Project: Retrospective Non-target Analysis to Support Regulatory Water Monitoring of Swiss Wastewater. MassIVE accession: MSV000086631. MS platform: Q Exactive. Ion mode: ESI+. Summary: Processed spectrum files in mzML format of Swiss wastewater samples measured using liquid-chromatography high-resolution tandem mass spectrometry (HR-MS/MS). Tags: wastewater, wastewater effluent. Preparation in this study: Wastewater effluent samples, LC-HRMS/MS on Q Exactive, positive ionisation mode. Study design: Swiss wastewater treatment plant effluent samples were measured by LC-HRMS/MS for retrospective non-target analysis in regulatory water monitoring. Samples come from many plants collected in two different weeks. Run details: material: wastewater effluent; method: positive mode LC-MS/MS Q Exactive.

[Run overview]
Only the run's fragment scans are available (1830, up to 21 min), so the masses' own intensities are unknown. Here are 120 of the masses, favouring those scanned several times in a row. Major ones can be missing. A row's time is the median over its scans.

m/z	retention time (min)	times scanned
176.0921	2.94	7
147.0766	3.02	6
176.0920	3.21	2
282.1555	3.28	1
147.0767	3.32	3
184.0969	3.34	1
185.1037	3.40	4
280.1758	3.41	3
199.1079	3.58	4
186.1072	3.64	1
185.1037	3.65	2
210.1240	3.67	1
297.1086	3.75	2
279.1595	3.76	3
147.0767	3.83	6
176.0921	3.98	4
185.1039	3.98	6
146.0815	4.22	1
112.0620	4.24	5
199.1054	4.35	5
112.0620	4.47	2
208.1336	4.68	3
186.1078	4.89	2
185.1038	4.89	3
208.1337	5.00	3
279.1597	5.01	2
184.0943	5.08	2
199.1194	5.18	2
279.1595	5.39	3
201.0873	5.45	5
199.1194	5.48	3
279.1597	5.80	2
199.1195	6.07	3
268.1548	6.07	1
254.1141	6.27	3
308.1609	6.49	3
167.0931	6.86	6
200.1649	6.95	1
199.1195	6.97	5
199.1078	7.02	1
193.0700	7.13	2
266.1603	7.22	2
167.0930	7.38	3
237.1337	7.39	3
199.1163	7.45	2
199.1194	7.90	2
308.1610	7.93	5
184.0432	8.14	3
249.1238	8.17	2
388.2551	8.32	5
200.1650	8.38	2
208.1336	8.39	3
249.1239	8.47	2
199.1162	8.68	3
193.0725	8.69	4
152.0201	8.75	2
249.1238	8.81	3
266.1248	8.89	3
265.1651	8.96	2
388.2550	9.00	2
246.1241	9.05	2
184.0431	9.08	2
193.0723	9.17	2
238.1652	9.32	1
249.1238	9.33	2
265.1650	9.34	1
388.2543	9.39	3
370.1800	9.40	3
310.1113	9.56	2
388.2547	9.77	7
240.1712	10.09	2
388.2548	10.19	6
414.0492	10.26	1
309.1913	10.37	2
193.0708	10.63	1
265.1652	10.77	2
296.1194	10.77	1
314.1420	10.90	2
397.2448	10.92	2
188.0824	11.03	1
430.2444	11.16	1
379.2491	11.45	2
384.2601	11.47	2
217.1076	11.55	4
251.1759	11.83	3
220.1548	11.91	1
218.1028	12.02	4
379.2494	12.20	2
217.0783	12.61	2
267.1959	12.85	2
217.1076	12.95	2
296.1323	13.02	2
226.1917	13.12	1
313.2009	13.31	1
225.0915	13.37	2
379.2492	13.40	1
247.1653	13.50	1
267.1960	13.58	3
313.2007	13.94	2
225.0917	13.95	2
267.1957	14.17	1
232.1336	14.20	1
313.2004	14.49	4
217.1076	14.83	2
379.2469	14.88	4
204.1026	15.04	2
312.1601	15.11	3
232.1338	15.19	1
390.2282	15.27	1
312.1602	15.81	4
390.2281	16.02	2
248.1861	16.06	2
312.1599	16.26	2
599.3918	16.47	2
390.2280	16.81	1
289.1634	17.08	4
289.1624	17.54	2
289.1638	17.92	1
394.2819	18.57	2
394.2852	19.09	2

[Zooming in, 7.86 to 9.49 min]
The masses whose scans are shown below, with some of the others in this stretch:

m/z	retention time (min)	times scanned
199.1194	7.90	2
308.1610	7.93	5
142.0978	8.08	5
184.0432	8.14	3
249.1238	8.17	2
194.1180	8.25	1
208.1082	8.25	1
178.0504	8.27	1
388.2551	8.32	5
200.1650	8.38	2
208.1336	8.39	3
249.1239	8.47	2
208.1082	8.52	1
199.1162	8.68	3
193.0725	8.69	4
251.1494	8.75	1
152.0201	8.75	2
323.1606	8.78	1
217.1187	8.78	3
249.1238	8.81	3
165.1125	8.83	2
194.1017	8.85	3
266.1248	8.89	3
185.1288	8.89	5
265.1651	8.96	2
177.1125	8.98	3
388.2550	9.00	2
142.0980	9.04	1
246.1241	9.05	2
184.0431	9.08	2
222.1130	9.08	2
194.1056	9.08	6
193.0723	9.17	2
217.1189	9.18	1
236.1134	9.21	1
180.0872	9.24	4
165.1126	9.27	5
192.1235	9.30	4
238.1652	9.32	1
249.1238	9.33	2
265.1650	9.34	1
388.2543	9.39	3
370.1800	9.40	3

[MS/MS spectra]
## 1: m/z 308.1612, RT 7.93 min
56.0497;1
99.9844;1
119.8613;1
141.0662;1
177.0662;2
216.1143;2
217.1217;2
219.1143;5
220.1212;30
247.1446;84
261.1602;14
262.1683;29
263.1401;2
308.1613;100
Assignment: Ion C15H22N3O4+; neutral C15H21N3O4, RDBE 7; structure open.
Peak formulas, by exact mass: 219.1143 C12H15N2O2+ (loss of C3H7NO2); 220.1212 C12H16N2O2+•; 247.1446 C14H19N2O2+ (loss of CH3NO2); 308.1613 C15H22N3O4+ (precursor)

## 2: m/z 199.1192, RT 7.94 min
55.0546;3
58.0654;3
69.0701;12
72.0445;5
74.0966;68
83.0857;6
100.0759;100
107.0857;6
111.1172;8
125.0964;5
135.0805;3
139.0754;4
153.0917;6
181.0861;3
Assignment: Likely formula C8H14N4O2 ([M+H]+, ion C8H15N4O2+). Confidence 0.92.
Peak formulas, by exact mass: 69.0701 C5H9+ (loss of C3H6N4O2); 72.0445 C3H6NO+ (loss of C5H9N3O); 74.0966 C4H12N+ (loss of C4H3N3O2); 83.0857 C6H11+ (loss of C2H4N4O2); 100.0759 C5H10NO+ (loss of C3H5N3O)

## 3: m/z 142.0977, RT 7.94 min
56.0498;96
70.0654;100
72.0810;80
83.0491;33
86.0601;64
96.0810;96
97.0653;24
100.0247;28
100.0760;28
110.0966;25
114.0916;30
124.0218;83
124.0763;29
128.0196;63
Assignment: Ion formula C6H12N3O+; adduct and structure open. May be an in-source fragment. Confidence 1.00.
Peak formulas, by exact mass: 56.0498 C3H6N+ (loss of C3H6N2O); 70.0654 C4H8N+ (loss of C2H4N2O); 72.0810 C4H10N+ (loss of C2H2N2O); 83.0491 C5H7O+ (loss of CH5N3); 86.0601 C4H8NO+ (loss of C2H4N2); 100.0760 C5H10NO+ (loss of CH2N2)

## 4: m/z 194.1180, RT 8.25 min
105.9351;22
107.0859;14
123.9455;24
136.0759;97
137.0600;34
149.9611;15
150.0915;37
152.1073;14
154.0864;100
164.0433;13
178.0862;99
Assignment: Ion formula C11H16NO2+; adduct and structure open. Confidence 0.95.
Peak formulas, by exact mass: 107.0859 C8H11+ (loss of C3H5NO2); 136.0759 C8H10NO+ (loss of C3H6O); 137.0600 C8H9O2+ (loss of C3H7N); 150.0915 C9H12NO+ (loss of C2H4O); 152.1073 C9H14NO+ (loss of C2H2O); 154.0864 C8H12NO2+ (loss of C3H4); 178.0862 C10H12NO2+ (loss of CH4)

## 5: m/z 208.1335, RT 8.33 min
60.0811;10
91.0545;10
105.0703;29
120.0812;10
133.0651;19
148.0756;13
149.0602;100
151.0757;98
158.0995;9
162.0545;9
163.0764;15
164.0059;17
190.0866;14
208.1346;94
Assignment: Ion formula C12H18NO2+; adduct and structure open. Confidence 0.99.
Peak formulas, by exact mass: 60.0811 C3H10N+ (loss of C9H8O2); 91.0545 C7H7+ (loss of C5H11NO2); 105.0703 C8H9+ (loss of C4H9NO2); 120.0812 C8H10N+ (loss of C4H8O2); 133.0651 C9H9O+ (loss of C3H9NO); 148.0756 C9H10NO+ (loss of C3H8O); 149.0602 C9H9O2+ (loss of C3H9N); 151.0757 C9H11O2+ (loss of C3H7N); 163.0764 C10H11O2+ (loss of C2H7N); 208.1346 C12H18NO2+ (precursor)

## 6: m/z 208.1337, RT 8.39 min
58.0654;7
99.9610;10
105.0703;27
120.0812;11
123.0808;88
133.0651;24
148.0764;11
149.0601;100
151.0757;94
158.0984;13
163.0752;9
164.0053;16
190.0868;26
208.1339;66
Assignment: Ion formula C12H18NO2+; adduct and structure open. Confidence 0.99.
Peak formulas, by exact mass: 58.0654 C3H8N+ (loss of C9H10O2); 105.0703 C8H9+ (loss of C4H9NO2); 120.0812 C8H10N+ (loss of C4H8O2); 123.0808 C8H11O+ (loss of C4H7NO); 133.0651 C9H9O+ (loss of C3H9NO); 148.0764 C9H10NO+ (loss of C3H8O); 149.0601 C9H9O2+ (loss of C3H9N); 151.0757 C9H11O2+ (loss of C3H7N); 163.0752 C10H11O2+ (loss of C2H7N); 208.1339 C12H18NO2+ (precursor)

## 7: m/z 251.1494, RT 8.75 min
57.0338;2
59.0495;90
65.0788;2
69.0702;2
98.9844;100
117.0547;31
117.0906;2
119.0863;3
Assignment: Likely formula C11H22O6 ([M+H]+, ion C11H23O6+). Confidence 0.84.
Peak formulas, by exact mass: 59.0495 C3H7O+ (loss of C8H16O5); 117.0547 C5H9O3+ (loss of C6H14O3)

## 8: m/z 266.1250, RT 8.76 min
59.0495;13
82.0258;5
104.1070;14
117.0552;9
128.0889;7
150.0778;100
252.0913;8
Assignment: Likely formula C11H15N5O3 ([M+H]+, ion C11H16N5O3+). Confidence 0.95.
Ranked candidates for C11H15N5O3 [M+H]+: N6-Methyl-deoxyadenosine, CNc1ncnc2c1ncn2C1CC(O)C(CO)O1, p=0.25; C=C1NC(N)=Nc2c1ncn2C1CC(O)C(CO)O1, p=0.03; something else, p=0.72
Peak formulas, by exact mass: 59.0495 C3H7O+; 117.0552 C5H9O3+ (loss of C6H7N5); 150.0778 C6H8N5+ (loss of C5H8O3)

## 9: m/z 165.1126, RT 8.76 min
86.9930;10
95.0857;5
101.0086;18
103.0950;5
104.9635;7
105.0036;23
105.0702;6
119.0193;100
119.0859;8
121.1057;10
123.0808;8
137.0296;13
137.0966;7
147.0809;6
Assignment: Tentative composition C7H17O4+. This spectrum alone may not be enough to confirm it. Much of the strong signal is not assigned to this ion.

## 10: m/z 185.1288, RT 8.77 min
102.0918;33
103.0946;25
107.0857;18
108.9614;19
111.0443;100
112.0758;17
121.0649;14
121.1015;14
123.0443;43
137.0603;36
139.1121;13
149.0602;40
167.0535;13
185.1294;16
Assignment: Tentative composition C9H17N2O2+. Confidence 0.89.
Peak formulas, by exact mass: 102.0918 C5H12NO+ (loss of C4H5NO); 107.0857 C8H11+ (loss of CH6N2O2); 111.0443 C6H7O2+ (loss of C3H10N2); 112.0758 C6H10NO+ (loss of C3H7NO); 121.0649 C8H9O+; 185.1294 C9H17N2O2+ (precursor)

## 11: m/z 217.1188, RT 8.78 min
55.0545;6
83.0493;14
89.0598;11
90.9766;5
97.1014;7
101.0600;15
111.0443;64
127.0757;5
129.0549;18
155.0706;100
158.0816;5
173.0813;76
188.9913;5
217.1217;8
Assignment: Tentative composition C9H17N2O4+. This spectrum alone may not be enough to confirm it. Confidence 0.81.
Ranked candidates for C9H16N2O4 [M+H]+: prolylthreonine, CC(O)C(NC(=O)C1CCCN1)C(=O)O, p=0.45; something else, p=0.55
Peak formulas, by exact mass: 55.0545 C4H7+ (loss of C5H10N2O4); 83.0493 C5H7O+ (loss of C4H10N2O3); 89.0598 C4H9O2+ (loss of C5H8N2O2); 97.1014 C7H13+ (loss of C2H4N2O4); 101.0600 C5H9O2+ (loss of C4H8N2O2); 111.0443 C6H7O2+ (loss of C3H10N2O2); 127.0757 C7H11O2+ (loss of C2H6N2O2); 129.0549 C6H9O3+ (loss of C3H8N2O); 155.0706 C8H11O3+ (loss of CH6N2O); 158.0816 C7H12NO3+ (loss of C2H5NO); 173.0813 C8H13O4+ (loss of CH4N2)

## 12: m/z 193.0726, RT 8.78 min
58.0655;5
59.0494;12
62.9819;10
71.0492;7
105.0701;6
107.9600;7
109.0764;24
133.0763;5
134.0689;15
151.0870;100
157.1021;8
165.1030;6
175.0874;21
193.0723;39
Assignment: Tentative composition C8H9N4O2+. A better scan would help confirm this.

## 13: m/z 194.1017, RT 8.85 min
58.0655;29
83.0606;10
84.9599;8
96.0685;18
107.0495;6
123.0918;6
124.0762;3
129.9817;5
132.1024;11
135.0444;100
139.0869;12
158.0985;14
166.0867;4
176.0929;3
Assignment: Fragments with one fitting formula: 132.1024 C6H14NO2+, 123.0918 C7H11N2+, 83.0606 C4H7N2+, 58.0655 C3H8N+.

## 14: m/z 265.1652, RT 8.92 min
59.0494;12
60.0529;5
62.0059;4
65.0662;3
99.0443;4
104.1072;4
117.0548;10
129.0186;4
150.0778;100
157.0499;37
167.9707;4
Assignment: Ion formula C12H25O6+; adduct and structure open. A better scan would help confirm this. Much of the strong signal is not assigned to this ion.

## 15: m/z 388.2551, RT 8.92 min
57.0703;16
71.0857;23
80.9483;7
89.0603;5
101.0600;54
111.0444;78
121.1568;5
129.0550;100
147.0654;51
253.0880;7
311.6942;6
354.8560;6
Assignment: Likely magnesium adduct ion: MgC18H38NO6+. Confidence 0.58.

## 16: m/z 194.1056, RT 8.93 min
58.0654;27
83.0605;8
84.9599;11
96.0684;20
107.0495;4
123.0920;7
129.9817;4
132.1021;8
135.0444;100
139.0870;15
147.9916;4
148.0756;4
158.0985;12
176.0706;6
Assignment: Fragments with one fitting formula: 139.0870 C7H11N2O+, 123.0920 C7H11N2+, 83.0605 C4H7N2+, 58.0654 C3H8N+.

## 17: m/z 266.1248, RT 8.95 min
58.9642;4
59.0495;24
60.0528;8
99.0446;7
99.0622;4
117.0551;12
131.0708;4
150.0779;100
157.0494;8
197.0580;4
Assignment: Likely formula C11H15N5O3 ([M+H]+, ion C11H16N5O3+). Confidence 0.97.
Ranked candidates for C11H15N5O3 [M+H]+: N6-Methyl-deoxyadenosine, CNc1ncnc2c1ncn2C1CC(O)C(CO)O1, p=0.25; C=C1NC(N)=Nc2c1ncn2C1CC(O)C(CO)O1, p=0.03; something else, p=0.72
Peak formulas, by exact mass: 59.0495 C3H7O+; 99.0446 C5H7O2+ (loss of C6H9N5O); 117.0551 C5H9O3+ (loss of C6H7N5); 131.0708 C6H11O3+ (loss of C5H5N5); 150.0779 C6H8N5+ (loss of C5H8O3)

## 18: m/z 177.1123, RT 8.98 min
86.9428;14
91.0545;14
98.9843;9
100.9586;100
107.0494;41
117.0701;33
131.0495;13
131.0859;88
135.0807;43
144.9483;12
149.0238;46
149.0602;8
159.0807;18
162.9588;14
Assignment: No annotation.

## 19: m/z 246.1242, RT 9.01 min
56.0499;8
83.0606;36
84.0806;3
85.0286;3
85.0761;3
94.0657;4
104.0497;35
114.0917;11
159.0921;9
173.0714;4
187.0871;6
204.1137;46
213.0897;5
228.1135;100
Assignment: [M+H]+, C13H15N3O2, CC(=O)Nc1c(C)n(C)n(-c2ccccc2)c1=O, 4-Acetamidoantipyrine [level 2].
Peak formulas, by exact mass: 56.0499 C3H6N+ (loss of C10H10N2O2); 83.0606 C4H7N2+ (loss of C9H9NO2); 85.0761 C4H9N2+ (loss of C9H7NO2); 94.0657 C6H8N+ (loss of C7H8N2O2); 104.0497 C7H6N+ (loss of C6H10N2O2); 159.0921 C10H11N2+ (loss of C3H5NO2); 173.0714 C10H9N2O+ (loss of C3H7NO); 187.0871 C11H11N2O+ (loss of C2H5NO); 204.1137 C11H14N3O+ (loss of C2H2O); 228.1135 C13H14N3O+ (loss of H2O)

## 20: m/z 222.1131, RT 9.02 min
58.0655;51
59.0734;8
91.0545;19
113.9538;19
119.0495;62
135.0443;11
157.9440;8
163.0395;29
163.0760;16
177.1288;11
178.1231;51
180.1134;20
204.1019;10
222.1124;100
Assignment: Ion formula C12H16NO3+; adduct and structure open. Confidence 0.99.
Peak formulas, by exact mass: 58.0655 C3H8N+ (loss of C9H8O3); 91.0545 C7H7+ (loss of C5H9NO3); 119.0495 C8H7O+ (loss of C4H9NO2); 135.0443 C8H7O2+ (loss of C4H9NO); 163.0395 C9H7O3+ (loss of C3H9N); 163.0760 C10H11O2+ (loss of C2H5NO); 178.1231 C11H16NO+ (loss of CO2); 204.1019 C12H14NO2+ (loss of H2O); 222.1124 C12H16NO3+ (precursor)

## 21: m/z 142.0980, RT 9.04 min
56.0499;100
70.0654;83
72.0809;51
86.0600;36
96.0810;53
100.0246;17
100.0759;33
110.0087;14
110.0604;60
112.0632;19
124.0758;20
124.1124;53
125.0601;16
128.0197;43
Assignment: Likely formula C6H11N3O ([M+H]+, ion C6H12N3O+).

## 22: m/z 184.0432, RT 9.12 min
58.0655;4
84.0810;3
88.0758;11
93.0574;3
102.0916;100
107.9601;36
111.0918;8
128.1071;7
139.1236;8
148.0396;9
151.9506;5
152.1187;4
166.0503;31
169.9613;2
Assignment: No annotation.

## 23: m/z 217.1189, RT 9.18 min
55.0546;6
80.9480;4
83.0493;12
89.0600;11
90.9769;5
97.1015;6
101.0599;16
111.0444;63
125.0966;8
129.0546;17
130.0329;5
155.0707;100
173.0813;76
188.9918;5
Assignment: Fragments with one fitting formula: 173.0813 C8H13O4+, 155.0707 C8H11O3+, 129.0546 C6H9O3+, 125.0966 C8H13O+, 111.0444 C6H7O2+, 101.0599 C5H9O2+, 97.1015 C7H13+, 89.0600 C4H9O2+, 83.0493 C5H7O+, 55.0546 C4H7+.

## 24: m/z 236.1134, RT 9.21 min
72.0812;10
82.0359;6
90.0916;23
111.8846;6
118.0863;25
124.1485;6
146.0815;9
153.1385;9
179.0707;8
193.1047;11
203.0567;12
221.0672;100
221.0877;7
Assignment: Fragments with one fitting formula: 146.0815 C6H12NO3+, 118.0863 C5H12NO2+, 90.0916 C4H12NO+, 72.0812 C4H10N+.

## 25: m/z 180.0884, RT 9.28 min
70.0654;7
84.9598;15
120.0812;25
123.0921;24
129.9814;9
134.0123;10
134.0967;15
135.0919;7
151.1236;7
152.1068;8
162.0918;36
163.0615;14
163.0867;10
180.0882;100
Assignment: Neutral losses: NH3 to 163.0615. Fragments with one fitting formula: 163.0867 C9H11N2O+, 163.0615 C7H7N4O+, 135.0919 C8H11N2+, 134.0967 C9H12N+, 123.0921 C7H11N2+, 120.0812 C8H10N+, 70.0654 C4H8N+.

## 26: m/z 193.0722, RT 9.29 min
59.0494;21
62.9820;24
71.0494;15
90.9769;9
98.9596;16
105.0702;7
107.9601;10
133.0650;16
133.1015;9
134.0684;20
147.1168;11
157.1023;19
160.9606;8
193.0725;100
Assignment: Fragments with one fitting formula: 71.0494 C4H7O+, 59.0494 C3H7O+.

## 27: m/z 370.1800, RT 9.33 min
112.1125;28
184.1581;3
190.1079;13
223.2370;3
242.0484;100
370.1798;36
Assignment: C17H27N3O4S, seen as [M+H]+; assigned to Amisulpride, CCN1CCCC1CNC(=O)c1cc(S(=O)(=O)CC)c(N)cc1OC. Confidence 0.90.
Ranked candidates for C17H27N3O4S [M+H]+: Amisulpride, CCN1CCCC1CNC(=O)c1cc(S(=O)(=O)CC)c(N)cc1OC, p=0.90; something else, p=0.10
Peak formulas, by exact mass: 112.1125 C7H14N+; 190.1079 C8H16NO4+ (loss of C9H12N2S); 242.0484 C10H12NO4S+ (loss of C7H16N2); 370.1798 C17H28N3O4S+ (precursor)

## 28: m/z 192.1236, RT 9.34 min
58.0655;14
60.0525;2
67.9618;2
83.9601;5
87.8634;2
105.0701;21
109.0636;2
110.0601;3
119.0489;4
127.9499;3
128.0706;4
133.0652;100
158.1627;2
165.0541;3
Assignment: Tentative composition C8H18NO4+. This spectrum alone may not be enough to confirm it.

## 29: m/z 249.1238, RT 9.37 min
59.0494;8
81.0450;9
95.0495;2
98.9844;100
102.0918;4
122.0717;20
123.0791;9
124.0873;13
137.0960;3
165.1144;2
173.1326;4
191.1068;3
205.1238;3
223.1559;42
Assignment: Fragments with one fitting formula: 124.0873 C6H10N3+, 81.0450 C4H5N2+, 59.0494 C3H7O+.

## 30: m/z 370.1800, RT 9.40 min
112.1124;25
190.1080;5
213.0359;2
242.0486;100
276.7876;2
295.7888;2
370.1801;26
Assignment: C17H27N3O4S, seen as [M+H]+; assigned to Amisulpride, CCN1CCCC1CNC(=O)c1cc(S(=O)(=O)CC)c(N)cc1OC. Confidence 0.90. Likely class: Benzene and substituted derivatives.
Ranked candidates for C17H27N3O4S [M+H]+: Amisulpride, CCN1CCCC1CNC(=O)c1cc(S(=O)(=O)CC)c(N)cc1OC, p=0.90; something else, p=0.10
Peak formulas, by exact mass: 112.1124 C7H14N+; 190.1080 C8H16NO4+ (loss of C9H12N2S); 242.0486 C10H12NO4S+ (loss of C7H16N2); 370.1801 C17H28N3O4S+ (precursor)

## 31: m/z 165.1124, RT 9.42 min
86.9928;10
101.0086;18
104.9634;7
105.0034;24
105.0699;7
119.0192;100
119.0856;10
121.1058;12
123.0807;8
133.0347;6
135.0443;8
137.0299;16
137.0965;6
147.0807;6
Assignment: Tentative composition C7H17O4+. A better scan would help confirm this. Much of the strong signal is not assigned to this ion.

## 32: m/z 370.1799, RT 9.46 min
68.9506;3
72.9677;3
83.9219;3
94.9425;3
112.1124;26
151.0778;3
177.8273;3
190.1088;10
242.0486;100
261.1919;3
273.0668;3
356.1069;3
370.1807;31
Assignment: [M+H]+ of C17H27N3O4S, probably Amisulpride, CCN1CCCC1CNC(=O)c1cc(S(=O)(=O)CC)c(N)cc1OC. Confidence 0.89.
Ranked candidates for C17H27N3O4S [M+H]+: Amisulpride, CCN1CCCC1CNC(=O)c1cc(S(=O)(=O)CC)c(N)cc1OC, p=0.89; something else, p=0.11
Peak formulas, by exact mass: 112.1124 C7H14N+; 190.1088 C8H16NO4+ (loss of C9H12N2S); 242.0486 C10H12NO4S+ (loss of C7H16N2); 370.1807 C17H28N3O4S+ (precursor)

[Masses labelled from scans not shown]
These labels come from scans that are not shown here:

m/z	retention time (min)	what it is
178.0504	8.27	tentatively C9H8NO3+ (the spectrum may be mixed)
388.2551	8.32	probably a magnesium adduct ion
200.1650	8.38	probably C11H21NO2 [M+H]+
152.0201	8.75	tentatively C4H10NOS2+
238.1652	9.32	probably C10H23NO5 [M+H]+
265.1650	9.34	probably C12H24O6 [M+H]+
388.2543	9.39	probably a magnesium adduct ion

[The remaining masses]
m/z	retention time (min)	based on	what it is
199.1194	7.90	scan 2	probably C8H14N4O2 [M+H]+
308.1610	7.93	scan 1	C15H22N3O4+
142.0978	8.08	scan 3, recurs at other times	C6H12N3O+ (perhaps background, or a peak's tail)
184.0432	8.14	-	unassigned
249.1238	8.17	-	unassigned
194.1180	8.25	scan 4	C11H16NO2+
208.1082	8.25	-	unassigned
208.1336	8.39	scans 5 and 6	C12H18NO2+
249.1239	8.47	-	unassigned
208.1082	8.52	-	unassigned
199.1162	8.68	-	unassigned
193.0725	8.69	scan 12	tentatively C8H9N4O2+
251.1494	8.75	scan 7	probably C11H22O6 [M+H]+
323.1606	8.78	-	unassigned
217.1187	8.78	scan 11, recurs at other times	tentatively C9H17N2O4+ (perhaps background, or a peak's tail)
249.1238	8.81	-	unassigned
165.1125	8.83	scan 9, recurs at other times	tentatively C7H17O4+ (the spectrum may be mixed) (perhaps background, or a peak's tail)
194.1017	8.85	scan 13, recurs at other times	unassigned (perhaps background, or a peak's tail)
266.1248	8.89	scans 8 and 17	probably C11H15N5O3 [M+H]+
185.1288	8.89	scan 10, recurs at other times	tentatively C9H17N2O2+ (perhaps background, or a peak's tail)
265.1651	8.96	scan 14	probably C12H25O6+ (the spectrum may be mixed)
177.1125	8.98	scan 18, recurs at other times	unassigned (perhaps background, or a peak's tail)
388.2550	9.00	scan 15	probably a magnesium adduct ion
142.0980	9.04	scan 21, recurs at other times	probably C6H11N3O [M+H]+ (perhaps background, or a peak's tail)
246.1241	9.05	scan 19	putatively 4-Acetamidoantipyrine, C13H15N3O2 [M+H]+
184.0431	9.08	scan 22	unassigned
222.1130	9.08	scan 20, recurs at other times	C12H16NO3+ (perhaps background, or a peak's tail)
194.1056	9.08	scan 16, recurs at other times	unassigned (perhaps background, or a peak's tail)
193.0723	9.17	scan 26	unassigned
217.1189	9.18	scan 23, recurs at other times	unassigned (perhaps background, or a peak's tail)
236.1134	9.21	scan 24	unassigned
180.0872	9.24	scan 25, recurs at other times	unassigned (perhaps background, or a peak's tail)
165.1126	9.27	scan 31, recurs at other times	tentatively C7H17O4+ (the spectrum may be mixed) (perhaps background, or a peak's tail)
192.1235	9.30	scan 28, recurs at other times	tentatively C8H18NO4+ (perhaps background, or a peak's tail)
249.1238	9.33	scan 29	unassigned
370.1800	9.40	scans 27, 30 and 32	Amisulpride, C17H27N3O4S [M+H]+